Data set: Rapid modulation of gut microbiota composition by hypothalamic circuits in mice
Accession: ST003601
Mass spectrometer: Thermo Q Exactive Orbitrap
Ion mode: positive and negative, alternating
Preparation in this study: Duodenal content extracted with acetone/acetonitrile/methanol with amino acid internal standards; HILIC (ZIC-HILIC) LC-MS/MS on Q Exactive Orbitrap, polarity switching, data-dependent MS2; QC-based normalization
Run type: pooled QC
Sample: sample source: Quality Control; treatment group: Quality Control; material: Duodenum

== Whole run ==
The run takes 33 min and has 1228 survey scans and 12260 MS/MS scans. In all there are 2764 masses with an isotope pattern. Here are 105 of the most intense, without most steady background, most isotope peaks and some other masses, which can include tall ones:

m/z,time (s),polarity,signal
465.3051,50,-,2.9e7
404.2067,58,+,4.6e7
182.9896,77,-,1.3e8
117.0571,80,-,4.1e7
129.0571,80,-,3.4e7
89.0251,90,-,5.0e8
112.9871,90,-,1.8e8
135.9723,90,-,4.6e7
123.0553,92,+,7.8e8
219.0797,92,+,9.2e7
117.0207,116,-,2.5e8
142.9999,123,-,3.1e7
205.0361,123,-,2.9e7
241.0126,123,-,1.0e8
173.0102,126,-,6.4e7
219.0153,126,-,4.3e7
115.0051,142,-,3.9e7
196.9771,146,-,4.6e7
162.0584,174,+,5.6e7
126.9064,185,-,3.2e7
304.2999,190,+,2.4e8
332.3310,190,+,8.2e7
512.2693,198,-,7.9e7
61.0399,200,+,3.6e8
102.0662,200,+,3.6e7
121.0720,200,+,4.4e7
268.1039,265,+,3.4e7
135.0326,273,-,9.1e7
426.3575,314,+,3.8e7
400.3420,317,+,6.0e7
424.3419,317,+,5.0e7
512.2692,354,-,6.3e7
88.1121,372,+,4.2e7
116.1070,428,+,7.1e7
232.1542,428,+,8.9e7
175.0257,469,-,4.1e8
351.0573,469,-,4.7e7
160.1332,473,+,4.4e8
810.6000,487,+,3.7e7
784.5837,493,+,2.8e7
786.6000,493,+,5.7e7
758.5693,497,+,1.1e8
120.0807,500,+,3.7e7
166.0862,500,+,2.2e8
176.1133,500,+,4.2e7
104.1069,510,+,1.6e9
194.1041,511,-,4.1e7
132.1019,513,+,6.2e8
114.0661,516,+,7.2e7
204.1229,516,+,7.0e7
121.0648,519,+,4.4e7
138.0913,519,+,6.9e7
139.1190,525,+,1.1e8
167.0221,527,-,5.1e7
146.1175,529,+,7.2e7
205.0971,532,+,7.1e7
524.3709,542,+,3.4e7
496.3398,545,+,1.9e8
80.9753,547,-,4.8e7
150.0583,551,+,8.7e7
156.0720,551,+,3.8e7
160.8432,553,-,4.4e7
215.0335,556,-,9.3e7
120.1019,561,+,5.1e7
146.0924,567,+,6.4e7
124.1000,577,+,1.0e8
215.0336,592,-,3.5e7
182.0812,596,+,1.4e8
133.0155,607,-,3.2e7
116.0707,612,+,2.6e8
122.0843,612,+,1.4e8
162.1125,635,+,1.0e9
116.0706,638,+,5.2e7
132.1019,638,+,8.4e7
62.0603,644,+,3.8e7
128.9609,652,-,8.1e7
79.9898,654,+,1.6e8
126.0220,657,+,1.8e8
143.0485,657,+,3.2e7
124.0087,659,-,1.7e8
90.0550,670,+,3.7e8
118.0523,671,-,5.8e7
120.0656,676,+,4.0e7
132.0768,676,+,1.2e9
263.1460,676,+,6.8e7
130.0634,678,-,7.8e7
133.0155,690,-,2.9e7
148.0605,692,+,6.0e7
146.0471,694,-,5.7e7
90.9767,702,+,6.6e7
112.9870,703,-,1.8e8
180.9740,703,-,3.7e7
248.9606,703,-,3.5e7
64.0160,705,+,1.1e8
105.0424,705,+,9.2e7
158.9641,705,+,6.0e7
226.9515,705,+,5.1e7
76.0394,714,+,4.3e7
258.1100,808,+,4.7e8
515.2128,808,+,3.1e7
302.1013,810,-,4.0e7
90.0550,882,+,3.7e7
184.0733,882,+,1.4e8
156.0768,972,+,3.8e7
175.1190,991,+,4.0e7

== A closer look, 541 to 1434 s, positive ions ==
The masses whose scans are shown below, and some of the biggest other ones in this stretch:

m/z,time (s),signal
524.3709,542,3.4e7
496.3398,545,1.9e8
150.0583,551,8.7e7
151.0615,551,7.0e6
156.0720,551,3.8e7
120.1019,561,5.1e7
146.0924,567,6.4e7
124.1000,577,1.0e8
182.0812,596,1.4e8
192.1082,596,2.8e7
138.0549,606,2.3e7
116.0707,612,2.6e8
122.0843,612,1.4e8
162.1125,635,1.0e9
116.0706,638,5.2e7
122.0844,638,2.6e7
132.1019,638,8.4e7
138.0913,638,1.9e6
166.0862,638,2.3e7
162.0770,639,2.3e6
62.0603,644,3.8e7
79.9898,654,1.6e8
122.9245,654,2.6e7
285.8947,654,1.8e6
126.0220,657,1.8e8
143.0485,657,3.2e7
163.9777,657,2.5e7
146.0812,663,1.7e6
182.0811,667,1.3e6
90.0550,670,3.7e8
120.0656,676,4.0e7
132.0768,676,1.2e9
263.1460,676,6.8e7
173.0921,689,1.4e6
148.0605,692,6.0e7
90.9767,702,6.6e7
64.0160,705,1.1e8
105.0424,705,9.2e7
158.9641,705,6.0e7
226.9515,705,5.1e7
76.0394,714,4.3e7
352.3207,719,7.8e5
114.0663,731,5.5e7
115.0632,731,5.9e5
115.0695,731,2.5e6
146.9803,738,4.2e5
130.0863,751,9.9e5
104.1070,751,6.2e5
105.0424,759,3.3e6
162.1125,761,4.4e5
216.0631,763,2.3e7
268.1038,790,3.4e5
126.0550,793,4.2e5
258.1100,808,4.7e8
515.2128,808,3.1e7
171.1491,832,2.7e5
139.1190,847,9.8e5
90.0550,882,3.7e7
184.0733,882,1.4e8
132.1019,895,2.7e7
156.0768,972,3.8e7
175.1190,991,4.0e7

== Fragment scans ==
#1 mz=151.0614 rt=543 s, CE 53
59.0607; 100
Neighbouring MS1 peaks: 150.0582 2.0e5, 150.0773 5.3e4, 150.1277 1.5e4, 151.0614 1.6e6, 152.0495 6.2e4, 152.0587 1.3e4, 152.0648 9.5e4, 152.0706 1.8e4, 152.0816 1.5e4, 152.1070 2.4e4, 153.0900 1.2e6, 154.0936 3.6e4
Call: Composition C6H7N4O+; not identified further. This scan alone may not settle the call.

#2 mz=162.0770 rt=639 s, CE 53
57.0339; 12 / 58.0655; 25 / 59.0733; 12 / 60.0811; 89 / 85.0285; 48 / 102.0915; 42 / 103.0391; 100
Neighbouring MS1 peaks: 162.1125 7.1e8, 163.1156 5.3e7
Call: Low-mass fragments fit 103.0391 C4H7O3+, 102.0915 C5H12NO+, 85.0285 C4H5O2+, 60.0811 C3H10N+, 58.0655 C3H8N+, 57.0339 C3H5O+. No confident formula. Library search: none. The spectrum may be mixed.

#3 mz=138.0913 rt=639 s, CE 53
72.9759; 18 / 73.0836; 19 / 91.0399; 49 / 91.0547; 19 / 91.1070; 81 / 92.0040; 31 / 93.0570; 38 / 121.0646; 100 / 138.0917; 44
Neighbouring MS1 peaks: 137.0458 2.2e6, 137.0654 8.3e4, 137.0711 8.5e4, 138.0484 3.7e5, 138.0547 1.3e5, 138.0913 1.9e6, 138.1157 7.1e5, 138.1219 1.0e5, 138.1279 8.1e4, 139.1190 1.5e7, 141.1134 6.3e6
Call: Ion C8H12NO+, likely [M+H]+ of C8H11NO; structure open.

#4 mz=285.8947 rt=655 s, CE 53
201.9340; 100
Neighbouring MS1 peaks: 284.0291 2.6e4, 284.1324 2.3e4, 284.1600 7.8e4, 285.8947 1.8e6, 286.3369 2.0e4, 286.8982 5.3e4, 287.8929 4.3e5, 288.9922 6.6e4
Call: Likely inorganic or metal-containing ion.

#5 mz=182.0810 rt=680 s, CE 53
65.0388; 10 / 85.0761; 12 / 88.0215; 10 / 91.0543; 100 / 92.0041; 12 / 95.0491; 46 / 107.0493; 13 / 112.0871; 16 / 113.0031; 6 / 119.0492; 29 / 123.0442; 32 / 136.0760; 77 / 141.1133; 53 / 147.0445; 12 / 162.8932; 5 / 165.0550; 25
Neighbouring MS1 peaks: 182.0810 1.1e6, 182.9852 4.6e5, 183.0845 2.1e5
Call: [M+H]+ of C9H11NO3; probably Tyrosine, NC(Cc1ccc(O)cc1)C(=O)O or a near isomer. Class: Carboxylic acids and derivatives.
Peak formulas, by exact mass:
165.0550 C9H9O3+ (NH3 lost)
147.0445 C9H7O2+ (H2O + NH3 lost)
136.0760 C8H10NO+ (CH2O2 lost)
123.0442 C7H7O2+ (C2H5NO lost)
119.0492 C8H7O+ (CH5NO2 lost)
107.0493 C7H7O+ (C2H5NO2 lost)
95.0491 C6H7O+ (C3H5NO2 lost)
91.0543 C7H7+ (C2H5NO3 lost)
65.0388 C5H5+ (C4H7NO3 lost)
Structure candidates for C9H11NO3 [M+H]+, most likely first:
Tyrosine, NC(Cc1ccc(O)cc1)C(=O)O, p=0.44
not listed, p=0.56

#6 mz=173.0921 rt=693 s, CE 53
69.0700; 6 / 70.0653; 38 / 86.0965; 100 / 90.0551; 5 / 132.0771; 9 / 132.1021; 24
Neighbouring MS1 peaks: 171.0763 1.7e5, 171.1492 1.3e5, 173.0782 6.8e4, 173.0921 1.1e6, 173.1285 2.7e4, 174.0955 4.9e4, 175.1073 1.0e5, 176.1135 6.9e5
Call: Ion C7H13N2O3+, likely [M+H]+ of C7H12N2O3; structure open.
Peak formulas, by exact mass:
90.0551 C3H8NO2+ (C4H5NO lost)
86.0965 C5H12N+ (C2HNO3 lost)
70.0653 C4H8N+ (C3H5NO3 lost)
69.0700 C5H9+ (C2H4N2O3 lost)

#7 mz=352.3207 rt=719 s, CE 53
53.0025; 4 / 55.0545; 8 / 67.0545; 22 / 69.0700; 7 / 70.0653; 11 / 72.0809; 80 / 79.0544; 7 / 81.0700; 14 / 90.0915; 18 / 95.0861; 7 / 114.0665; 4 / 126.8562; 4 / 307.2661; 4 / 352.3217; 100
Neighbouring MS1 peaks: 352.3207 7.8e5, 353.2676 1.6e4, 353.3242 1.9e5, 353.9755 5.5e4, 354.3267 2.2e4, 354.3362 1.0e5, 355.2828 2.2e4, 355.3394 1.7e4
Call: [M+H]+ of C22H41NO2; a weak lead is 2-(dimethylamino)ethyl (9Z,12Z)-octadeca-9,12-dienoate, CCCCCC=CCC=CCCCCCCCC(=O)OCCN(C)C or something close to it.
Peak formulas, by exact mass:
352.3217 C22H42NO2+ precursor
95.0861 C7H11+
90.0915 C4H12NO+
81.0700 C6H9+
79.0544 C6H7+
72.0809 C4H10N+
70.0653 C4H8N+
69.0700 C5H9+
67.0545 C5H7+
55.0545 C4H7+
53.0025 C3HO+

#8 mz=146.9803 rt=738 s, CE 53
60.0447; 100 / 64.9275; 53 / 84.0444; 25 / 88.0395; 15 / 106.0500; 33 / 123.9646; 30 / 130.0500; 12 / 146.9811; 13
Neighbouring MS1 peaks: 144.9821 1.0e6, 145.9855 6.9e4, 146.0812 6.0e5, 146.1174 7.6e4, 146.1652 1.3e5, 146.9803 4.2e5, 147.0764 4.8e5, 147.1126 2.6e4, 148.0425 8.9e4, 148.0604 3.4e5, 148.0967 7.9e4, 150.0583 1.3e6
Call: Likely inorganic or metal-containing ion. This scan alone may not settle the call. The spectrum may be mixed.

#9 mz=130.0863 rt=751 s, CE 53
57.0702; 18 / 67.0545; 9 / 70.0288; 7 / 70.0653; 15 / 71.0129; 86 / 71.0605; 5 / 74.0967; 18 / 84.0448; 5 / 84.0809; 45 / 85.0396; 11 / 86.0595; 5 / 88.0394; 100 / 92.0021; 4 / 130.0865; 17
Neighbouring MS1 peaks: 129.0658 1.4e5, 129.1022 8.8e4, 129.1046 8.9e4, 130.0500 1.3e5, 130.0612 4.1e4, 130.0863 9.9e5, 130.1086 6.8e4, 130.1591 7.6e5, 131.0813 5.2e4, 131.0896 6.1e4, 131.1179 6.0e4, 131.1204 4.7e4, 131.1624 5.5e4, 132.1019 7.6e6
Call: Ion C6H12NO2+, likely [M+H]+ of C6H11NO2; structure open.
Peak formulas, by exact mass:
130.0865 C6H12NO2+ precursor
88.0394 C3H6NO2+ (C3H6 lost)
86.0595 C4H8NO+ (C2H4O lost)
84.0809 C5H10N+ (CH2O2 lost)
84.0448 C4H6NO+ (C2H6O lost)
74.0967 C4H12N+ (C2O2 lost)
71.0129 C3H3O2+ (C3H9N lost)
70.0653 C4H8N+ (C2H4O2 lost)
70.0288 C3H4NO+ (C3H8O lost)
67.0545 C5H7+ (CH5NO2 lost)
57.0702 C4H9+ (C2H3NO2 lost)
Structure candidates for C6H11NO2 [M+H]+, most likely first:
CC(C)NC(=O)C=CO (in silico), p=0.09
3-propoxyprop-2-enamide, CCCOC=CC(N)=O, p=0.03
3-hydroxy-N-propylprop-2-enamide, CCCNC(=O)C=CO, p=0.03
not listed, p=0.85

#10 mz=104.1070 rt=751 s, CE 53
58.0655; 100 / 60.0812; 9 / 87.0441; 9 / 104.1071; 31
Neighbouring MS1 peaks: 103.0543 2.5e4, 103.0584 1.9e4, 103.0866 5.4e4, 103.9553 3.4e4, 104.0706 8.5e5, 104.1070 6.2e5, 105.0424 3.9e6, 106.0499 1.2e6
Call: Composition C5H14NO+; not identified further. Class: Organonitrogen compounds.
Peak formulas, by exact mass:
104.1071 C5H14NO+ precursor
60.0812 C3H10N+ (C2H4O lost)
58.0655 C3H8N+ (C2H6O lost)

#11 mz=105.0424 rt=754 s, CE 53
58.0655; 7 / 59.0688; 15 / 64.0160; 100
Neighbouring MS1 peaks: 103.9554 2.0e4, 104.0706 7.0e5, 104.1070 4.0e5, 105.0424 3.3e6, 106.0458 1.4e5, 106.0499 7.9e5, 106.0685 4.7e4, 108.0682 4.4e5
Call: Composition C4H6N2Na+; not identified further. Another ion of the same compound would help confirm this.
Peak formulas, by exact mass:
64.0160 C2H3NNa+ (C2H3N lost)

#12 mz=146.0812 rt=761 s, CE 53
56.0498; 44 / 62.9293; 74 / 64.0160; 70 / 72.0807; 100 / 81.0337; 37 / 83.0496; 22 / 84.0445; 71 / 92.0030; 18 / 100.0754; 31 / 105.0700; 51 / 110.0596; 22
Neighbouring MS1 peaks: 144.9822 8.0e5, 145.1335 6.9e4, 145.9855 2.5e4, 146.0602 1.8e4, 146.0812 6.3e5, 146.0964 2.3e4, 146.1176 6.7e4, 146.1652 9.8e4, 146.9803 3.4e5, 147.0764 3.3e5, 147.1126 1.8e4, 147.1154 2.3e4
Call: Composition C6H12NO3+; not identified further.
Peak formulas, by exact mass:
110.0596 C6H8NO+ (2 H2O lost)
100.0754 C5H10NO+ (CH2O2 lost)
84.0445 C4H6NO+ (C2H6O2 lost)
83.0496 C5H7O+ (CH5NO2 lost)
81.0337 C5H5O+
72.0807 C4H10N+ (C2H2O3 lost)
56.0498 C3H6N+ (C3H6O3 lost)
Structure candidates, most likely first:
4-amino-5-oxohexanoic acid, CC(=O)C(N)CCC(=O)O as [M+H]+, p=0.08
Fucosamine, CC1OC(O)C(N)C(O)C1O as [M+H-H2O]+, p=0.04
not listed, p=0.88

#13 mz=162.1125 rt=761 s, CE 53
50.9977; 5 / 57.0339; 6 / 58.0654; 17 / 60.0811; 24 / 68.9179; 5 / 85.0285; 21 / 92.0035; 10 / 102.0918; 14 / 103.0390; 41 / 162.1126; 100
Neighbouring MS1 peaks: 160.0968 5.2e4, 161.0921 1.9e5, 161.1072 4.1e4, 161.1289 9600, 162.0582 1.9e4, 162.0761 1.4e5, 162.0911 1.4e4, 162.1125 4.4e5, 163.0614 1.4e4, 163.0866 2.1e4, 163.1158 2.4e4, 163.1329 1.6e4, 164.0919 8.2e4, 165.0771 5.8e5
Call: Composition C7H16NO3+; not identified further. Class: Organonitrogen compounds.
Peak formulas, by exact mass:
162.1126 C7H16NO3+ precursor
103.0390 C4H7O3+ (C3H9N lost)
102.0918 C5H12NO+ (C2H4O2 lost)
85.0285 C4H5O2+
60.0811 C3H10N+ (C4H6O3 lost)
58.0654 C3H8N+ (C4H8O3 lost)
57.0339 C3H5O+ (C4H11NO2 lost)

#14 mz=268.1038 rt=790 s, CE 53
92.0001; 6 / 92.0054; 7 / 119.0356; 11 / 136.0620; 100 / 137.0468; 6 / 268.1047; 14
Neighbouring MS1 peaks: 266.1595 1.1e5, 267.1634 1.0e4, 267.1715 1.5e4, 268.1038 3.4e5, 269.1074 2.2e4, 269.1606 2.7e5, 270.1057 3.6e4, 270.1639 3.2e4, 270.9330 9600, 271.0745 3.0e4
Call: [M+H]+ of C10H13N5O4; a weak lead is Adenosine, Nc1ncnc2c1ncn2C1OC(CO)C(O)C1O or something close to it.
Peak formulas, by exact mass:
268.1047 C10H14N5O4+ precursor
137.0468 C5H5N4O+ (C5H9NO3 lost)
136.0620 C5H6N5+ (C5H8O4 lost)
119.0356 C5H3N4+ (C5H11NO4 lost)
Structure candidates for C10H13N5O4 [M+H]+, most likely first:
Adenosine, Nc1ncnc2c1ncn2C1OC(CO)C(O)C1O, p=0.47
not listed, p=0.53

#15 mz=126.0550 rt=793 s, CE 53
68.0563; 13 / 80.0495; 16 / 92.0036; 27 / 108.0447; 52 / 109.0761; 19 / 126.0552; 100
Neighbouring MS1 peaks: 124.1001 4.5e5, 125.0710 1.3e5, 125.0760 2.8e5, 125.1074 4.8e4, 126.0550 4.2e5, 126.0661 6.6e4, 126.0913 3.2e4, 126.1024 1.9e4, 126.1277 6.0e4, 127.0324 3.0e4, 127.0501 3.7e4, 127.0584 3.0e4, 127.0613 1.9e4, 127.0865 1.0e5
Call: Ion C6H8NO2+, likely [M+H]+ of C6H7NO2; structure open.
Peak formulas, by exact mass:
126.0552 C6H8NO2+ precursor
108.0447 C6H6NO+ (H2O lost)
80.0495 C5H6N+ (CH2O2 lost)

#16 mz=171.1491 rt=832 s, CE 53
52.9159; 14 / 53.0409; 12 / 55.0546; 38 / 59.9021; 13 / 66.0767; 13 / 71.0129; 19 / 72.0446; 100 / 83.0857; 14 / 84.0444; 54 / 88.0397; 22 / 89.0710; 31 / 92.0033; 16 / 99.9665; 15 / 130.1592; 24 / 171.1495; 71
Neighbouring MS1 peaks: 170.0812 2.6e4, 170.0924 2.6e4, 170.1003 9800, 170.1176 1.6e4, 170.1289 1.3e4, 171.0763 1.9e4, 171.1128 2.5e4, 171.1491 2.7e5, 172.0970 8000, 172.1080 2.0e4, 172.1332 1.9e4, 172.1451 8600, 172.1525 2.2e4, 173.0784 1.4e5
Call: Tentatively 3-Cyclohexyl-1,1-dimethylurea, CN(C)C(=O)NC1CCCCC1 (C9H18N2O, [M+H]+).
Peak formulas, by exact mass:
171.1495 C9H19N2O+ precursor
89.0710 C3H9N2O+ (C6H10 lost)
84.0444 C4H6NO+ (C5H13N lost)
83.0857 C6H11+ (C3H8N2O lost)
72.0446 C3H6NO+ (C6H13N lost)
55.0546 C4H7+ (C5H12N2O lost)
Structure candidates for C9H18N2O [M+H]+, most likely first:
3-Cyclohexyl-1,1-dimethylurea, CN(C)C(=O)NC1CCCCC1, p=0.58
N,N,4,4,6-pentamethyl-5,6-dihydro-1,3-oxazin-2-amine, CC1CC(C)(C)N=C(N(C)C)O1, p=0.10
not listed, p=0.32

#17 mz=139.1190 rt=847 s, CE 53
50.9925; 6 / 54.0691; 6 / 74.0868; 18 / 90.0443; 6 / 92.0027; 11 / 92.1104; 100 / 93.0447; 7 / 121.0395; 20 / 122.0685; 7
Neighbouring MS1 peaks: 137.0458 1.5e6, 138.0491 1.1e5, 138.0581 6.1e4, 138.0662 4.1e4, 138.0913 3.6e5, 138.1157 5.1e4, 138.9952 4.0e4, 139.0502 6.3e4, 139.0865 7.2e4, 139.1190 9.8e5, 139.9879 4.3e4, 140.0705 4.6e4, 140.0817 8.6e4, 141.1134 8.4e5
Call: No confident formula. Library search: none.

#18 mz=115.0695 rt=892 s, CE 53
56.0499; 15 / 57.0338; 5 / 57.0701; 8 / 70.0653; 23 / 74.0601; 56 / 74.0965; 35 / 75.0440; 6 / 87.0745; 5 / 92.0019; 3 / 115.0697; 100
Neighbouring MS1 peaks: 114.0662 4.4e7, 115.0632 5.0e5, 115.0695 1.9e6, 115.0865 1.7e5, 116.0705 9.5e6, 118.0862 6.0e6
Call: Ion formula probably C4H8N3O+. What was isolated is the M+1 isotope of that ion.

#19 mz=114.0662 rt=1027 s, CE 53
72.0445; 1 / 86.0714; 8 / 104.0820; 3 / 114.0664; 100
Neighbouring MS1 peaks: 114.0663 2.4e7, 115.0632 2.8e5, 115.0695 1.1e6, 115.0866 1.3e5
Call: [M+H]+ of C4H7N3O, probably Creatinine, CN1CC(=O)NC1=N.
Peak formulas, by exact mass:
114.0664 C4H8N3O+ precursor
86.0714 C3H8N3+ (CO lost)
72.0445 C3H6NO+ (CH2N2 lost)
Structure candidates, most likely first:
Creatinine, CN1CC(=O)NC1=N as [M+H]+, p=0.71
Creatine, CN(CC(=O)O)C(=N)N as [M+H-H2O]+, p=0.05
not listed, p=0.24

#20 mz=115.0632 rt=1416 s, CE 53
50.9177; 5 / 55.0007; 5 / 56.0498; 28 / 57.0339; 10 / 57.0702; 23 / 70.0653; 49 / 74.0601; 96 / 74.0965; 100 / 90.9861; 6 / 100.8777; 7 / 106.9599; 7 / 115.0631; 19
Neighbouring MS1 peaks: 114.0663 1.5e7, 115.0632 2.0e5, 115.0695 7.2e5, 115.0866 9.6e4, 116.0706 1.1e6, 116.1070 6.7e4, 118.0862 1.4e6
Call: Low-mass fragments fit 74.0601 C3H8NO+, 70.0653 C4H8N+, 57.0702 C4H9+, 57.0339 C3H5O+, 56.0498 C3H6N+. No confident formula. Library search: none. The spectrum may be mixed.

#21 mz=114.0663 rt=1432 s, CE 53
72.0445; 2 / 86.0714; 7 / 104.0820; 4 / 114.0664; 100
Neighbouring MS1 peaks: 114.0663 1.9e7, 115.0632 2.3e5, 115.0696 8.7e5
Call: [M+H]+ of C4H7N3O, probably Creatinine, CN1CC(=O)NC1=N.
Peak formulas, by exact mass:
114.0664 C4H8N3O+ precursor
86.0714 C3H8N3+ (CO lost)
72.0445 C3H6NO+ (CH2N2 lost)
Structure candidates, most likely first:
Creatinine, CN1CC(=O)NC1=N as [M+H]+, p=0.71
Creatine, CN(CC(=O)O)C(=N)N as [M+H-H2O]+, p=0.05
not listed, p=0.24

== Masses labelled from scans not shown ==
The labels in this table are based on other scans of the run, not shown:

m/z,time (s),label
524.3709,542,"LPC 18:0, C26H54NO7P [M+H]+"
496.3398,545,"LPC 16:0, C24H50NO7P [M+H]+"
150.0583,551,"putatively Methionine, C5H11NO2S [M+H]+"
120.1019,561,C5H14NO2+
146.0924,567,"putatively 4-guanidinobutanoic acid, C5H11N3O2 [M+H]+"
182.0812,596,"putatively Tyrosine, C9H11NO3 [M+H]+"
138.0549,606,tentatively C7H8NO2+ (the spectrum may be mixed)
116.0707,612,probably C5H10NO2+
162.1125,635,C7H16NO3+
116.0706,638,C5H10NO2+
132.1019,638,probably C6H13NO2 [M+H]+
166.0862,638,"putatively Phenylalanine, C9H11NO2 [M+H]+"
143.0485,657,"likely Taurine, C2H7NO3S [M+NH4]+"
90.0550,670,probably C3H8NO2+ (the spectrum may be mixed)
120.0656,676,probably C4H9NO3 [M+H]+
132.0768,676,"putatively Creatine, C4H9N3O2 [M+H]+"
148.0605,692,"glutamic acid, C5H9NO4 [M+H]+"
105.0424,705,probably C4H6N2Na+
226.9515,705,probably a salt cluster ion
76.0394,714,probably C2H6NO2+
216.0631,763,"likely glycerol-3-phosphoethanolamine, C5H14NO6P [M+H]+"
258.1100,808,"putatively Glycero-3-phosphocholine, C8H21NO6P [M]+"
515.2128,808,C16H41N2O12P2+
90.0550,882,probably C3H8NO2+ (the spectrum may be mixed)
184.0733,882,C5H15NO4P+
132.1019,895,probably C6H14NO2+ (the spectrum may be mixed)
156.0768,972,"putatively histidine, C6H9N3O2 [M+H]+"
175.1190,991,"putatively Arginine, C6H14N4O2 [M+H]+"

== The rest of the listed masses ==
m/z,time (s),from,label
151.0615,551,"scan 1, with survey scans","probably an isotope peak of 150.0583, and not the ion that its scan alone suggests"
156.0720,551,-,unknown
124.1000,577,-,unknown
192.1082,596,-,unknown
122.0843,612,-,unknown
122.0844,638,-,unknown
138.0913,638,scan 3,probably C8H11NO [M+H]+
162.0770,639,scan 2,unknown
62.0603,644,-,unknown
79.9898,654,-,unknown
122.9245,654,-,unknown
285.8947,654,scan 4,probably an inorganic or metal-containing ion
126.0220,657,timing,probably [M+H]+ of the molecule that gives 143.0485 (likely Taurine)
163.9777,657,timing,probably [M+K]+ of the molecule that gives 143.0485 (likely Taurine)
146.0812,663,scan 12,C6H12NO3+
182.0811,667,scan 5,"likely Tyrosine or an isomer, C9H11NO3 [M+H]+"
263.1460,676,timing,probably [2M+H]+ of the molecule that gives 132.0768 (putatively Creatine)
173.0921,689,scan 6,probably C7H12N2O3 [M+H]+
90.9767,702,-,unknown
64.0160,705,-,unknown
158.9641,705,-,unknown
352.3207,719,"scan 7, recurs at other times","tentatively 2-(dimethylamino)ethyl (9Z,12Z)-octadeca-9,12-dienoate or an isomer, C22H41NO2 [M+H]+ (perhaps background, or a peak's tail)"
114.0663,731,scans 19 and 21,"likely Creatinine, C4H7N3O [M+H]+"
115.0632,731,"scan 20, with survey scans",probably an isotope peak of 114.0663
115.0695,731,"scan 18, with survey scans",probably an isotope peak of 114.0663
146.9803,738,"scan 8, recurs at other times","probably an inorganic or metal-containing ion (perhaps background, or a peak's tail)"
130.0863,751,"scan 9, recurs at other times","probably C6H11NO2 [M+H]+ (perhaps background, or a peak's tail)"
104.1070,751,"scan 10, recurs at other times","C5H14NO+ (perhaps background, or a peak's tail)"
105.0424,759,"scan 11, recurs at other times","probably C4H6N2Na+ (perhaps background, or a peak's tail)"
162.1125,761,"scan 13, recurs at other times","C7H16NO3+ (perhaps background, or a peak's tail)"
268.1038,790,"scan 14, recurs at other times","tentatively Adenosine or an isomer, C10H13N5O4 [M+H]+ (perhaps background, or a peak's tail)"
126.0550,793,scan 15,probably C6H7NO2 [M+H]+
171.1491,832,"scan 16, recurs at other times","tentatively 3-Cyclohexyl-1,1-dimethylurea, C9H18N2O [M+H]+ (perhaps background, or a peak's tail)"
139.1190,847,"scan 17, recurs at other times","unknown (perhaps background, or a peak's tail)"

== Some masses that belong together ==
- At 657 s, 3 masses probably come from one molecule, likely Taurine (C2H7NO3S): 143.0485 [M+NH4]+, 126.0220 [M+H]+ and 163.9777 [M+K]+.
- At 676 s, 2 masses probably come from one molecule, putatively Creatine (C4H9N3O2): 132.0768 [M+H]+ and 263.1460 [2M+H]+.